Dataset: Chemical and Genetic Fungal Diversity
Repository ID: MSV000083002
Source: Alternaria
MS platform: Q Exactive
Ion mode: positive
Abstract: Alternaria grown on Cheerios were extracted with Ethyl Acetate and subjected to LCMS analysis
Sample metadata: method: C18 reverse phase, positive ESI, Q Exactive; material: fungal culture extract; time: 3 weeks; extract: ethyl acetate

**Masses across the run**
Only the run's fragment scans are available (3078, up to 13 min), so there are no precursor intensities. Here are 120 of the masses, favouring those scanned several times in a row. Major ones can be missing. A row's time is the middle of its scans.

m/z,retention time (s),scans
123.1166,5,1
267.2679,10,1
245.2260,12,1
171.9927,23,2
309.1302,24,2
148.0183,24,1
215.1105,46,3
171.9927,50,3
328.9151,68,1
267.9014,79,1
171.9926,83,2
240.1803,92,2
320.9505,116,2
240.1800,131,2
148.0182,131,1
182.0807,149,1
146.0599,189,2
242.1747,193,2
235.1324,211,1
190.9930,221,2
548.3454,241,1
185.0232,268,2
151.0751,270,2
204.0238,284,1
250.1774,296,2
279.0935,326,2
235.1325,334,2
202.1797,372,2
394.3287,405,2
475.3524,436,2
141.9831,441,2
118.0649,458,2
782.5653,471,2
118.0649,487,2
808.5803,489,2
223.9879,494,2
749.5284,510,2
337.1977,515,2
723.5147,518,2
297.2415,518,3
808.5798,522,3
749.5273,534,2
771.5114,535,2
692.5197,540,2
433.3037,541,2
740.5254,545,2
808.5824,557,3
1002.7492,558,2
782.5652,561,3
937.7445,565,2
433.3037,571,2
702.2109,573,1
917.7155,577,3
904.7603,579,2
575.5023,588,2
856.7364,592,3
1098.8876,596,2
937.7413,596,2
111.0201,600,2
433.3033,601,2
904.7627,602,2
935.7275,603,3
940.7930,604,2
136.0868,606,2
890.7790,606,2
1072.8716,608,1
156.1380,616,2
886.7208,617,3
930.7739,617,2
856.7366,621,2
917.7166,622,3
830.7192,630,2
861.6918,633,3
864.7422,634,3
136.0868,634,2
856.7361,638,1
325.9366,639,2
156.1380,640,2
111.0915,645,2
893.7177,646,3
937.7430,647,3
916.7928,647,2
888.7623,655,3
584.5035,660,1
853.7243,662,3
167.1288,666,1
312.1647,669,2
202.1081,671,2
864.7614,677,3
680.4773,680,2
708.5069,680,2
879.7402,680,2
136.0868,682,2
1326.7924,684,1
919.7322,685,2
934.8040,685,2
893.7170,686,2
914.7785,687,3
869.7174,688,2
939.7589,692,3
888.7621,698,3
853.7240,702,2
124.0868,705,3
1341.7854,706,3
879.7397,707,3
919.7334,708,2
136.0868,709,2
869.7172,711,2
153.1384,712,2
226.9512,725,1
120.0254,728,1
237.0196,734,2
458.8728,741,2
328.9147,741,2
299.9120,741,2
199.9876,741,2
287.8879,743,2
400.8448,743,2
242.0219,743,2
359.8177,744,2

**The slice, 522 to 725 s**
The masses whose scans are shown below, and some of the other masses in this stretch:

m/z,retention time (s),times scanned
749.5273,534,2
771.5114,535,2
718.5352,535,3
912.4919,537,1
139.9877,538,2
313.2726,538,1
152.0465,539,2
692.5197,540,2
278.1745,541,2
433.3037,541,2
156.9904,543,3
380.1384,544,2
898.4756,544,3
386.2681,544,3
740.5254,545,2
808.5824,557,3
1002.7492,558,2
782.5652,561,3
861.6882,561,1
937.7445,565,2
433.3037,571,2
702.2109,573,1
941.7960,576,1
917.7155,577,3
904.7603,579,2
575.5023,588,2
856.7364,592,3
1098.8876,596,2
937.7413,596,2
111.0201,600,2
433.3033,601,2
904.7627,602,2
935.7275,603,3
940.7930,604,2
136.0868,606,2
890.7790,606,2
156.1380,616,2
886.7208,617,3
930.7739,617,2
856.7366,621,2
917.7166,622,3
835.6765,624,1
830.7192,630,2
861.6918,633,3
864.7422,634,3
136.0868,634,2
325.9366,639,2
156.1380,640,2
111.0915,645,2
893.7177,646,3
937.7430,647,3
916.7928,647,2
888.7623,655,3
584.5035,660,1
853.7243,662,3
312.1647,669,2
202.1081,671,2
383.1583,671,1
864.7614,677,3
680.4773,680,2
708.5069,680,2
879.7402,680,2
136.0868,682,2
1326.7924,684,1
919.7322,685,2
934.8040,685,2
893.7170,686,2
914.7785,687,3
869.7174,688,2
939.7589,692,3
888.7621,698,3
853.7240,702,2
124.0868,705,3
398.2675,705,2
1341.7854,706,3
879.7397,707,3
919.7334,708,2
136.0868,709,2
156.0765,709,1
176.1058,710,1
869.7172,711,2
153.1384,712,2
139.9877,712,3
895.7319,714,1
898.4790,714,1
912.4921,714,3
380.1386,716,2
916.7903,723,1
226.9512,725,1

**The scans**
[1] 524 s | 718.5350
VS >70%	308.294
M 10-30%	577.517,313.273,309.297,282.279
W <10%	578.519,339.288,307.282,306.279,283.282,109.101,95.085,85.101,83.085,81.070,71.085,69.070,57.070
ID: C39H77NO8P+; most likely C39H76NO8P as [M+H]+. No structure assigned.
Assigned peaks: 57.070 = C4H9+; 71.085 = C5H11+; 81.070 = C6H9+; 83.085 = C6H11+; 95.085 = C7H11+; 282.279 = C18H36NO+; 306.279 = C20H36NO+; 308.294 = C20H38NO+; 313.273 = C19H37O3+; 339.288 = C21H39O3+; 577.517 = C37H69O4+

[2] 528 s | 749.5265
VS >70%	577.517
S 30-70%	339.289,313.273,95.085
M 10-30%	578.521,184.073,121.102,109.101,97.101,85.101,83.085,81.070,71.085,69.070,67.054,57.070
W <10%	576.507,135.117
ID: By mass alone: 135.117 C10H15+, 121.102 C9H13+, 109.101 C8H13+, 97.101 C7H13+, 95.085 C7H11+, 85.101 C6H13+, 83.085 C6H11+, 81.070 C6H9+, 71.085 C5H11+, 69.070 C5H9+, 67.054 C5H7+, 57.070 C4H9+.

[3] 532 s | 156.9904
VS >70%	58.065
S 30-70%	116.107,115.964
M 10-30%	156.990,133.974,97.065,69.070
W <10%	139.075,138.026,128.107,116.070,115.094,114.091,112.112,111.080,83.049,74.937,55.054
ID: Unassigned.

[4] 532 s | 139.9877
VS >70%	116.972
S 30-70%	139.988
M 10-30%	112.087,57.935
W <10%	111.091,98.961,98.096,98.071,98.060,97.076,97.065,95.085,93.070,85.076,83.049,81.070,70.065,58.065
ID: Likely inorganic or metal-containing ion. This scan alone may not settle the call.

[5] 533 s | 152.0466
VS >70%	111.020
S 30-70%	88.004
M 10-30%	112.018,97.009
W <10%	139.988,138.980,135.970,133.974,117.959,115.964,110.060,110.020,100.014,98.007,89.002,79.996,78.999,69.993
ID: Tentatively Caprolactam, OC1=NCCCCC1 (C6H11NO, [M+K]+). This ion alone may not settle the call.
Assigned peaks: 111.020 = C4H8KO+ (C2H3N lost)

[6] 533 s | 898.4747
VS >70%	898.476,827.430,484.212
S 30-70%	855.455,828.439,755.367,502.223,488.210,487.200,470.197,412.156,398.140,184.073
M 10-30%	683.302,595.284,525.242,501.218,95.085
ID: By mass alone: 95.085 C7H11+.

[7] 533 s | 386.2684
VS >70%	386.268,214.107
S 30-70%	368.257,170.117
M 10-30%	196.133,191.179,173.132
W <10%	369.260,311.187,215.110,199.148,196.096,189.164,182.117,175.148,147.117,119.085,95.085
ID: C24H36NO3+; most likely C24H35NO3 as [M+H]+. No structure assigned.
Assigned peaks: 95.085 = C7H11+; 119.085 = C9H11+; 147.117 = C11H15+; 170.117 = C9H16NO2+; 173.132 = C13H17+; 175.148 = C13H19+; 182.117 = C10H16NO2+; 189.164 = C14H21+; 191.179 = C14H23+; 196.096 = C10H14NO3+; 196.133 = C11H18NO2+; 199.148 = C15H19+; 368.257 = C24H34NO2+ (H2O lost); 386.268 = precursor

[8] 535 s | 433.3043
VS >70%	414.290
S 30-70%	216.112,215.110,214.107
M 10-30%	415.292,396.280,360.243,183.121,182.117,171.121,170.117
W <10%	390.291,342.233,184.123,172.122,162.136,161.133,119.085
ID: By mass alone: 170.117 C9H16NO2+, 161.133 C12H17+, 119.085 C9H11+.

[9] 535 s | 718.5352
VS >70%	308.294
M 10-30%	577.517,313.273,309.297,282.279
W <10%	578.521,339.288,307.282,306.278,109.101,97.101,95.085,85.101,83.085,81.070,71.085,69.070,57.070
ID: C39H77NO8P+; most likely C39H76NO8P as [M+H]+. No structure assigned.
Assigned peaks: 57.070 = C4H9+; 69.070 = C5H9+; 71.085 = C5H11+; 81.070 = C6H9+; 83.085 = C6H11+; 95.085 = C7H11+; 109.101 = C8H13+; 282.279 = C18H36NO+; 306.278 = C20H36NO+; 308.294 = C20H38NO+; 313.273 = C19H37O3+; 339.288 = C21H39O3+; 577.517 = C37H69O4+

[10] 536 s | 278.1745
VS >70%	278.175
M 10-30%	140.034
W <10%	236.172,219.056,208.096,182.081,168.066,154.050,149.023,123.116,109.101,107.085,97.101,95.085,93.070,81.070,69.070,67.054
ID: C16H24NO3+; most likely C16H23NO3 as [M+H]+. No structure assigned.
Structure candidates for C16H23NO3 [M+H]+, most likely first: Cordypyridone B, C=CC1(C)CC(C)CC(C)C1c1c(O)ccn(O)c1=O, p=0.33; CC1CC(C)C2c3c(ccn(O)c3=O)OC(C)C2(C)C1, p=0.16; C=CCC1CC(C)CC(C)C1c1c(O)ccn(O)c1=O, p=0.12; Hypocrellutin A, CC1CC(C)C2c3c(ccn(O)c3=O)OC(C)(C1)C2C, p=0.10; something else, p=0.29
Assigned peaks: 67.054 = C5H7+; 69.070 = C5H9+; 81.070 = C6H9+; 93.070 = C7H9+; 95.085 = C7H11+; 97.101 = C7H13+; 107.085 = C8H11+; 109.101 = C8H13+; 123.116 = C9H15+; 140.034 = C6H6NO3+; 149.023 = C8H5O3+; 154.050 = C7H8NO3+; 168.066 = C8H10NO3+; 182.081 = C9H12NO3+ (C7H12 lost); 208.096 = C11H14NO3+ (C5H10 lost); 278.175 = precursor

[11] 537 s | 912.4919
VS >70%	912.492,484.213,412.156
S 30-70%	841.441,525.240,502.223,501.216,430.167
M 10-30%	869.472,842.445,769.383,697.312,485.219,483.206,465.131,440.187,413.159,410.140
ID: Unknown.

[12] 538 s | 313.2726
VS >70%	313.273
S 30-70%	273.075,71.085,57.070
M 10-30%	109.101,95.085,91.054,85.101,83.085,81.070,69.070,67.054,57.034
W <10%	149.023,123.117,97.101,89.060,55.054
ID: Ion formula C19H37O3+; adduct and structure open.
Assigned peaks: 55.054 = C4H7+; 57.034 = C3H5O+; 57.070 = C4H9+; 67.054 = C5H7+; 69.070 = C5H9+; 71.085 = C5H11+; 81.070 = C6H9+; 83.085 = C6H11+; 85.101 = C6H13+; 91.054 = C7H7+; 95.085 = C7H11+; 97.101 = C7H13+; 109.101 = C8H13+; 123.117 = C9H15+; 313.273 = precursor

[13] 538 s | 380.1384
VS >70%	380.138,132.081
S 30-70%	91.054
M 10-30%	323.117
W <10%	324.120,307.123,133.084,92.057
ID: [M+H]+ of C24H17N3O2, probably Benzomalvin B, CN1C(=O)c2ccccc2-n2c(nc3ccccc3c2=O)C1=Cc1ccccc1.
Structure candidates for C24H17N3O2 [M+H]+, most likely first: Benzomalvin B, CN1C(=O)c2ccccc2-n2c(nc3ccccc3c2=O)C1=Cc1ccccc1, p=0.73; something else, p=0.27
Assigned peaks: 91.054 = C7H7+ benzyl/tropylium; 132.081 = C9H10N+; 323.117 = C22H15N2O+ (C2H3NO lost); 380.138 = precursor

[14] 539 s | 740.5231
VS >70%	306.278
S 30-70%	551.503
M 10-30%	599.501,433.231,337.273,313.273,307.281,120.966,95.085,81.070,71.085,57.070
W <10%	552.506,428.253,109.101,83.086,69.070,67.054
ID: C41H75NO8P+; most likely C41H74NO8P as [M+H]+. No structure assigned. This scan alone may not settle the call.
Assigned peaks: 57.070 = C4H9+; 67.054 = C5H7+; 69.070 = C5H9+; 71.085 = C5H11+; 81.070 = C6H9+; 83.086 = C6H11+; 95.085 = C7H11+; 109.101 = C8H13+; 306.278 = C20H36NO+; 313.273 = C19H37O3+; 337.273 = C21H37O3+; 551.503 = C35H67O4+; 599.501 = C39H67O4+

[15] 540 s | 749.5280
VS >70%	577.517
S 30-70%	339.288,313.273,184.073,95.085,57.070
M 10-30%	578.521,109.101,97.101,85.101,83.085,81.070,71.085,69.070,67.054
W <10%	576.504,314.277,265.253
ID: By mass alone: 109.101 C8H13+, 97.101 C7H13+, 95.085 C7H11+, 85.101 C6H13+, 83.085 C6H11+, 81.070 C6H9+, 71.085 C5H11+, 69.070 C5H9+, 67.054 C5H7+, 57.070 C4H9+.

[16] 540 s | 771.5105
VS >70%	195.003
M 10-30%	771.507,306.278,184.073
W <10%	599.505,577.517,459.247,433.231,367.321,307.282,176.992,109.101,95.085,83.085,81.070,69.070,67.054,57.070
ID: C40H77NaO10P+; most likely C40H77O10P as [M+Na]+. No structure assigned. Class: Glycerophospholipids.
Assigned peaks: 57.070 = C4H9+; 69.070 = C5H9+; 81.070 = C6H9+; 83.085 = C6H11+; 95.085 = C7H11+; 195.003 = C3H9NaO6P+; 367.321 = C23H43O3+; 433.231 = C19H39NaO7P+; 599.505 = C39H67O4+; 771.507 = precursor

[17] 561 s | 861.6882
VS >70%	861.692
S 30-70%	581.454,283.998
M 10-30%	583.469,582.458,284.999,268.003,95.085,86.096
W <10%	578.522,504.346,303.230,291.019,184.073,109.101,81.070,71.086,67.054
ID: By mass alone: 109.101 C8H13+, 95.085 C7H11+, 86.096 C5H12N+, 81.070 C6H9+, 71.086 C5H11+, 67.054 C5H7+.

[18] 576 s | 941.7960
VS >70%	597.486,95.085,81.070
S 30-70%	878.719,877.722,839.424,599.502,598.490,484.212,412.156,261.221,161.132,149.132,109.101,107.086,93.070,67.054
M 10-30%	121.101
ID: By mass alone: 161.132 C12H17+, 149.132 C11H17+, 121.101 C9H13+, 109.101 C8H13+, 107.086 C8H11+, 95.085 C7H11+, 93.070 C7H9+, 81.070 C6H9+, 67.054 C5H7+.

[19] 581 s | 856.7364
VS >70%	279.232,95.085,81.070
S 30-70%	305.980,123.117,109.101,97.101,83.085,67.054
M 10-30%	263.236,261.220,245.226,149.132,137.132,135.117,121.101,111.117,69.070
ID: Best ion formula, uncertain: C54H98NO6+.
Assigned peaks: 67.054 = C5H7+; 69.070 = C5H9+; 81.070 = C6H9+; 83.085 = C6H11+; 95.085 = C7H11+; 97.101 = C7H13+; 109.101 = C8H13+; 111.117 = C8H15+; 121.101 = C9H13+; 123.117 = C9H15+; 135.117 = C10H15+; 137.132 = C10H17+; 149.132 = C11H17+; 245.226 = C18H29+; 261.220 = C18H29O+; 263.236 = C18H31O+; 279.232 = C18H31O2+

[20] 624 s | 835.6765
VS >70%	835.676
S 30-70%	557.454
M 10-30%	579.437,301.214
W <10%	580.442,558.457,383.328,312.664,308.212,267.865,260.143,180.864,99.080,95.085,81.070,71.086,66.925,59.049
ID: Best ion formula, uncertain: C52H92NaO6+.
Assigned peaks: 59.049 = C3H7O+; 71.086 = C5H11+; 81.070 = C6H9+; 95.085 = C7H11+; 301.214 = C18H30NaO2+; 383.328 = C25H44NaO+; 579.437 = C36H60NaO4+; 835.676 = precursor

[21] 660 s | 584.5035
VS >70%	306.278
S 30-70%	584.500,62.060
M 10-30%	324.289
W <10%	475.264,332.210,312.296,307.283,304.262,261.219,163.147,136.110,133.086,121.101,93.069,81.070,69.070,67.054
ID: Best ion formula, uncertain: C38H66NO3+.
Structure candidates for C38H65NO3 [M+H]+, most likely first: CCC=CCC=CCC=CCCCCCCCC(=O)OCCNC(=O)CCCCCCCC=CCC=CCCCCC (in silico), p=0.10; CCC=CCC=CCC=CCCCCCCCC(=O)N(CCO)C(=O)CCCCCCCC=CCC=CCCCCC (in silico), p=0.05; something else, p=0.85
Assigned peaks: 62.060 = C2H8NO+; 69.070 = C5H9+; 93.069 = C7H9+; 304.262 = C20H34NO+; 306.278 = C20H36NO+; 324.289 = C20H38NO2+; 584.500 = precursor

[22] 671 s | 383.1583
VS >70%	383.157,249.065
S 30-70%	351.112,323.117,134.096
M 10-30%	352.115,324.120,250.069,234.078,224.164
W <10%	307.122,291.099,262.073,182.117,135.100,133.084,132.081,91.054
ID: By mass alone: 134.096 C9H12N+, 132.081 C9H10N+, 91.054 C7H7+.

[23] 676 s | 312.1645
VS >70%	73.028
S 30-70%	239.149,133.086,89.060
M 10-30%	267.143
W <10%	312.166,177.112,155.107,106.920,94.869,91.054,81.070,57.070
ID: C12H26NO8+; most likely C12H22O8 as [M+NH4]+. No structure assigned.
Structure candidates for C12H22O8 [M+NH4]+, most likely first: O=COCCOCCOCCOCCOCCOC=O (in silico), p=0.16; O=C(O)CCOCCOCCOCCOCCC(=O)O, p=0.05; something else, p=0.79
Assigned peaks: 57.070 = C4H9+; 73.028 = C3H5O2+; 81.070 = C6H9+; 89.060 = C4H9O2+; 133.086 = C6H13O3+; 239.149 = C10H23O6+ (C2H3NO2 lost); 267.143 = C11H23O7+ (CH3NO lost); 312.166 = precursor

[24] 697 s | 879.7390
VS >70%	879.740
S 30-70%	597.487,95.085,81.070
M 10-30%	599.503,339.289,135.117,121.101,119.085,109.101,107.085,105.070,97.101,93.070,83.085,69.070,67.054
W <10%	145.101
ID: C57H99O6+; most likely C57H98O6 as [M+H]+. No structure assigned.
Assigned peaks: 67.054 = C5H7+; 69.070 = C5H9+; 81.070 = C6H9+; 83.085 = C6H11+; 93.070 = C7H9+; 95.085 = C7H11+; 97.101 = C7H13+; 105.070 = C8H9+; 107.085 = C8H11+; 109.101 = C8H13+; 119.085 = C9H11+; 121.101 = C9H13+; 135.117 = C10H15+; 145.101 = C11H13+; 339.289 = C21H39O3+; 597.487 = C39H65O4+; 599.503 = C39H67O4+; 879.740 = precursor

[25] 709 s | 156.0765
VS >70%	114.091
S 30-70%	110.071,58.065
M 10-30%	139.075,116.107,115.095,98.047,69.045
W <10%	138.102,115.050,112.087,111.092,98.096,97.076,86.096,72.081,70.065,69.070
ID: Ion formula C6H10N3O2+; adduct and structure open.
Assigned peaks: 58.065 = C3H8N+ (C3H2N2O2 lost); 69.045 = C3H5N2+ (C3H5NO2 lost); 69.070 = C5H9+ (CHN3O2 lost); 70.065 = C4H8N+ (C2H2N2O2 lost); 72.081 = C4H10N+ (C2N2O2 lost); 97.076 = C5H9N2+ (CHNO2 lost); 110.071 = C5H8N3+ (CH2O2 lost); 112.087 = C5H10N3+ (CO2 lost); 115.050 = C4H7N2O2+ (C2H3N lost); 139.075 = C6H9N3O+•

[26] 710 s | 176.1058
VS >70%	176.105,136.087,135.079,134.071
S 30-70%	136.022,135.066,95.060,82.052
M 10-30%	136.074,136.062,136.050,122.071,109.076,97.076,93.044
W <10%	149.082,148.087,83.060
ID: Best ion formula, uncertain: C11H14NO+. The call may need more than this one scan. Much of the strong signal is not assigned to this ion.

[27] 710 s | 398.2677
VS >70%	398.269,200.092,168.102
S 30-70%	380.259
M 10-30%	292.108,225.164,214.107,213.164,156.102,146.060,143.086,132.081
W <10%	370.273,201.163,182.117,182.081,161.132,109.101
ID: Best ion formula, uncertain: C25H36NO3+.
Structure candidates, most likely first: CC1CC(C)C2C(C=CC(C3(C)OC3C)C2C(=O)C2=C(O)C(C(C)C)N(C)C2=O)C1 as [M+H-H2O]+, p=0.14; CC=C(C)C1C(C)=CC2C=CCC(C)C2C1C(O)=C1C(=O)C(C(C)C)N(C)C1=O as [M+H]+ (in silico), p=0.04; something else, p=0.82
Assigned peaks: 109.101 = C8H13+; 132.081 = C9H10N+; 143.086 = C11H11+; 146.060 = C9H8NO+; 156.102 = C8H14NO2+; 161.132 = C12H17+; 168.102 = C9H14NO2+; 182.081 = C9H12NO3+; 182.117 = C10H16NO2+; 201.163 = C15H21+; 213.164 = C16H21+; 225.164 = C17H21+; 370.273 = C24H36NO2+ (CO lost); 380.259 = C25H34NO2+ (H2O lost); 398.269 = precursor

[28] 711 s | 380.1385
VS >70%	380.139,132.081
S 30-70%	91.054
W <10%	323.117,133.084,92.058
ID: [M+H]+ of C24H17N3O2, probably Benzomalvin B, CN1C(=O)c2ccccc2-n2c(nc3ccccc3c2=O)C1=Cc1ccccc1.
Structure candidates for C24H17N3O2 [M+H]+, most likely first: Benzomalvin B, CN1C(=O)c2ccccc2-n2c(nc3ccccc3c2=O)C1=Cc1ccccc1, p=0.73; something else, p=0.27
Assigned peaks: 91.054 = C7H7+ benzyl/tropylium; 132.081 = C9H10N+; 323.117 = C22H15N2O+ (C2H3NO lost); 380.139 = precursor

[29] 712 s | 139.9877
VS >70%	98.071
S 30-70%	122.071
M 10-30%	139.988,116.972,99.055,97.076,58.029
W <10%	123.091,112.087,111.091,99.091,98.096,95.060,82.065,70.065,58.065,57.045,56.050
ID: No confident match or formula.

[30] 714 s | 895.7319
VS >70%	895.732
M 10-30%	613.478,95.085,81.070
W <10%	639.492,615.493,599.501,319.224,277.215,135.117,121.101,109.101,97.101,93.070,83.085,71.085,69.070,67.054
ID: Best ion formula, uncertain: C55H100NaO7+.
Assigned peaks: 67.054 = C5H7+; 69.070 = C5H9+; 71.085 = C5H11+; 81.070 = C6H9+; 83.085 = C6H11+; 93.070 = C7H9+; 95.085 = C7H11+; 97.101 = C7H13+; 109.101 = C8H13+; 121.101 = C9H13+; 135.117 = C10H15+; 277.215 = C18H29O2+; 319.224 = C18H32NaO3+; 613.478 = C37H66NaO5+; 615.493 = C37H68NaO5+; 895.732 = precursor

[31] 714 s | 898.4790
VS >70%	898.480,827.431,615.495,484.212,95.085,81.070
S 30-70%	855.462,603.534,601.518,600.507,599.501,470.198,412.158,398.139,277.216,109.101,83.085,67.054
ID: By mass alone: 109.101 C8H13+, 95.085 C7H11+, 83.085 C6H11+, 81.070 C6H9+, 67.054 C5H7+.

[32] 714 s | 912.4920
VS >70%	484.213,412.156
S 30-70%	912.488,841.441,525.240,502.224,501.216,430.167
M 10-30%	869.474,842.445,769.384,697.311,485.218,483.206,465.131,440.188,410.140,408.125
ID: Unknown.

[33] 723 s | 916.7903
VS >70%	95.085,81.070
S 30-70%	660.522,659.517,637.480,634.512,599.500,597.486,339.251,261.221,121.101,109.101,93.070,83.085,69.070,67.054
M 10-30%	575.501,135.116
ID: Best ion formula, uncertain: C57H106NO7+.
Assigned peaks: 67.054 = C5H7+; 69.070 = C5H9+; 81.070 = C6H9+; 83.085 = C6H11+; 93.070 = C7H9+; 95.085 = C7H11+; 109.101 = C8H13+; 121.101 = C9H13+; 135.116 = C10H15+; 261.221 = C18H29O+; 575.501 = C37H67O4+; 599.500 = C39H67O4+

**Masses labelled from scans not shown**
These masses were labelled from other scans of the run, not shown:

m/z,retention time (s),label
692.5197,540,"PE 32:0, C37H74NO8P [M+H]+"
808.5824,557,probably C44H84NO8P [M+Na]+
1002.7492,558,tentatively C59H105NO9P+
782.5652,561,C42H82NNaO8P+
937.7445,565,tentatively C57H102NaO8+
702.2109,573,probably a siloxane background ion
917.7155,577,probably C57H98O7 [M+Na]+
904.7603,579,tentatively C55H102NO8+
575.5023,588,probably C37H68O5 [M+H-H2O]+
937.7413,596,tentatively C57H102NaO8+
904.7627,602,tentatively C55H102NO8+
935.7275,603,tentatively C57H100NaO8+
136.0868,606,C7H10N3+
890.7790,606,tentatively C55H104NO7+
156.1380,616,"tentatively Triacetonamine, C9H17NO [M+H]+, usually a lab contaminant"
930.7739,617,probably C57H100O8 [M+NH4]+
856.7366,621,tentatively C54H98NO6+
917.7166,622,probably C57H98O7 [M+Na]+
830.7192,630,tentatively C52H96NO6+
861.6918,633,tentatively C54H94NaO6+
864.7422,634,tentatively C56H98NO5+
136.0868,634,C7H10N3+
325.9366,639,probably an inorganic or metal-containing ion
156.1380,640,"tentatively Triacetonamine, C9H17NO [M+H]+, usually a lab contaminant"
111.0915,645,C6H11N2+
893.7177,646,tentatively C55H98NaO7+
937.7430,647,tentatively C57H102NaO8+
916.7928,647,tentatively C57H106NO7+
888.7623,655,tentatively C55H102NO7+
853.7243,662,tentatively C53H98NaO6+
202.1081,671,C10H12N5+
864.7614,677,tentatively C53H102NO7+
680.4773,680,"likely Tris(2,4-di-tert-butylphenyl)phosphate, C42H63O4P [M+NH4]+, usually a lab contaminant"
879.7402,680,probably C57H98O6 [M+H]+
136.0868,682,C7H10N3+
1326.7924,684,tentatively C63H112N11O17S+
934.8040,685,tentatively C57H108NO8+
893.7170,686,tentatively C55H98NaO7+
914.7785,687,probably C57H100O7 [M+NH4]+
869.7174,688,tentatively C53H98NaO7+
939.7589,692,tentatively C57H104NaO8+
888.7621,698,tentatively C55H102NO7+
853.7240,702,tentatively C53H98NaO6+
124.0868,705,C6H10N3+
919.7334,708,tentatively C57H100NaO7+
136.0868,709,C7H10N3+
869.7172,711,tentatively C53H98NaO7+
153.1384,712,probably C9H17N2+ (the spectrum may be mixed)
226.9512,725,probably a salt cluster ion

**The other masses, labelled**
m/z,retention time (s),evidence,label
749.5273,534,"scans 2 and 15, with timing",probably [M+H]+ of the molecule that gives 771.5114 (C40H77O10P)
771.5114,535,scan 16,probably C40H77O10P [M+Na]+
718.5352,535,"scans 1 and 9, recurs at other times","probably C39H76NO8P [M+H]+ (perhaps background, or a peak's tail)"
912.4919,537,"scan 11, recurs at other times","not assigned (perhaps background, or a peak's tail)"
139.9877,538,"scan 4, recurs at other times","probably an inorganic or metal-containing ion (perhaps background, or a peak's tail)"
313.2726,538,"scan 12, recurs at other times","C19H37O3+ (perhaps background, or a peak's tail)"
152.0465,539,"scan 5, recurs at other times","tentatively Caprolactam, C6H11NO [M+K]+, usually a lab contaminant (perhaps background, or a peak's tail)"
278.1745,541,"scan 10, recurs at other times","probably C16H23NO3 [M+H]+ (perhaps background, or a peak's tail)"
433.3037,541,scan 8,not assigned
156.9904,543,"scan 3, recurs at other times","not assigned (perhaps background, or a peak's tail)"
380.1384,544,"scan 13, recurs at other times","likely Benzomalvin B, C24H17N3O2 [M+H]+ (perhaps background, or a peak's tail)"
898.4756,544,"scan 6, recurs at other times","not assigned (perhaps background, or a peak's tail)"
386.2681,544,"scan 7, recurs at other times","probably C24H35NO3 [M+H]+ (perhaps background, or a peak's tail)"
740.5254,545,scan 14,probably C41H74NO8P [M+H]+
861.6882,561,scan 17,not assigned
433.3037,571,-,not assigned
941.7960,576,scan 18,not assigned
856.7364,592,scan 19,tentatively C54H98NO6+
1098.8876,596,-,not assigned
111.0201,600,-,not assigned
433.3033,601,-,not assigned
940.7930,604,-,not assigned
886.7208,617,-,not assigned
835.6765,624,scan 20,tentatively C52H92NaO6+
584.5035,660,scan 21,tentatively C38H66NO3+
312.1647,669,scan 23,probably C12H22O8 [M+NH4]+
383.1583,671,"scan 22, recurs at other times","not assigned (perhaps background, or a peak's tail)"
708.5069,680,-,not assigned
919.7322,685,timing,probably [M+Na]+ of the molecule that gives 914.7785 (C57H100O7)
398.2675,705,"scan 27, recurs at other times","tentatively C25H36NO3+ (perhaps background, or a peak's tail)"
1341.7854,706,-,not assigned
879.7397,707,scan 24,probably C57H98O6 [M+H]+
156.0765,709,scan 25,C6H10N3O2+
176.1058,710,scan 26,tentatively C11H14NO+ (the spectrum may be mixed)
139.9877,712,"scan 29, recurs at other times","not assigned (perhaps background, or a peak's tail)"
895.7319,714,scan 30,tentatively C55H100NaO7+
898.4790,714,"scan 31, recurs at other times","not assigned (perhaps background, or a peak's tail)"
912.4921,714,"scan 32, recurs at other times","not assigned (perhaps background, or a peak's tail)"
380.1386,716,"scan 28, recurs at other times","likely Benzomalvin B, C24H17N3O2 [M+H]+ (perhaps background, or a peak's tail)"
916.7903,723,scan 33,tentatively C57H106NO7+

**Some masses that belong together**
- At 535 s, 2 masses probably come from one molecule, C40H77O10P: 771.5114 [M+Na]+ and 749.5273 [M+H]+.
- At 687 s, 2 masses probably come from one molecule, C57H100O7: 914.7785 [M+NH4]+ and 919.7322 [M+Na]+.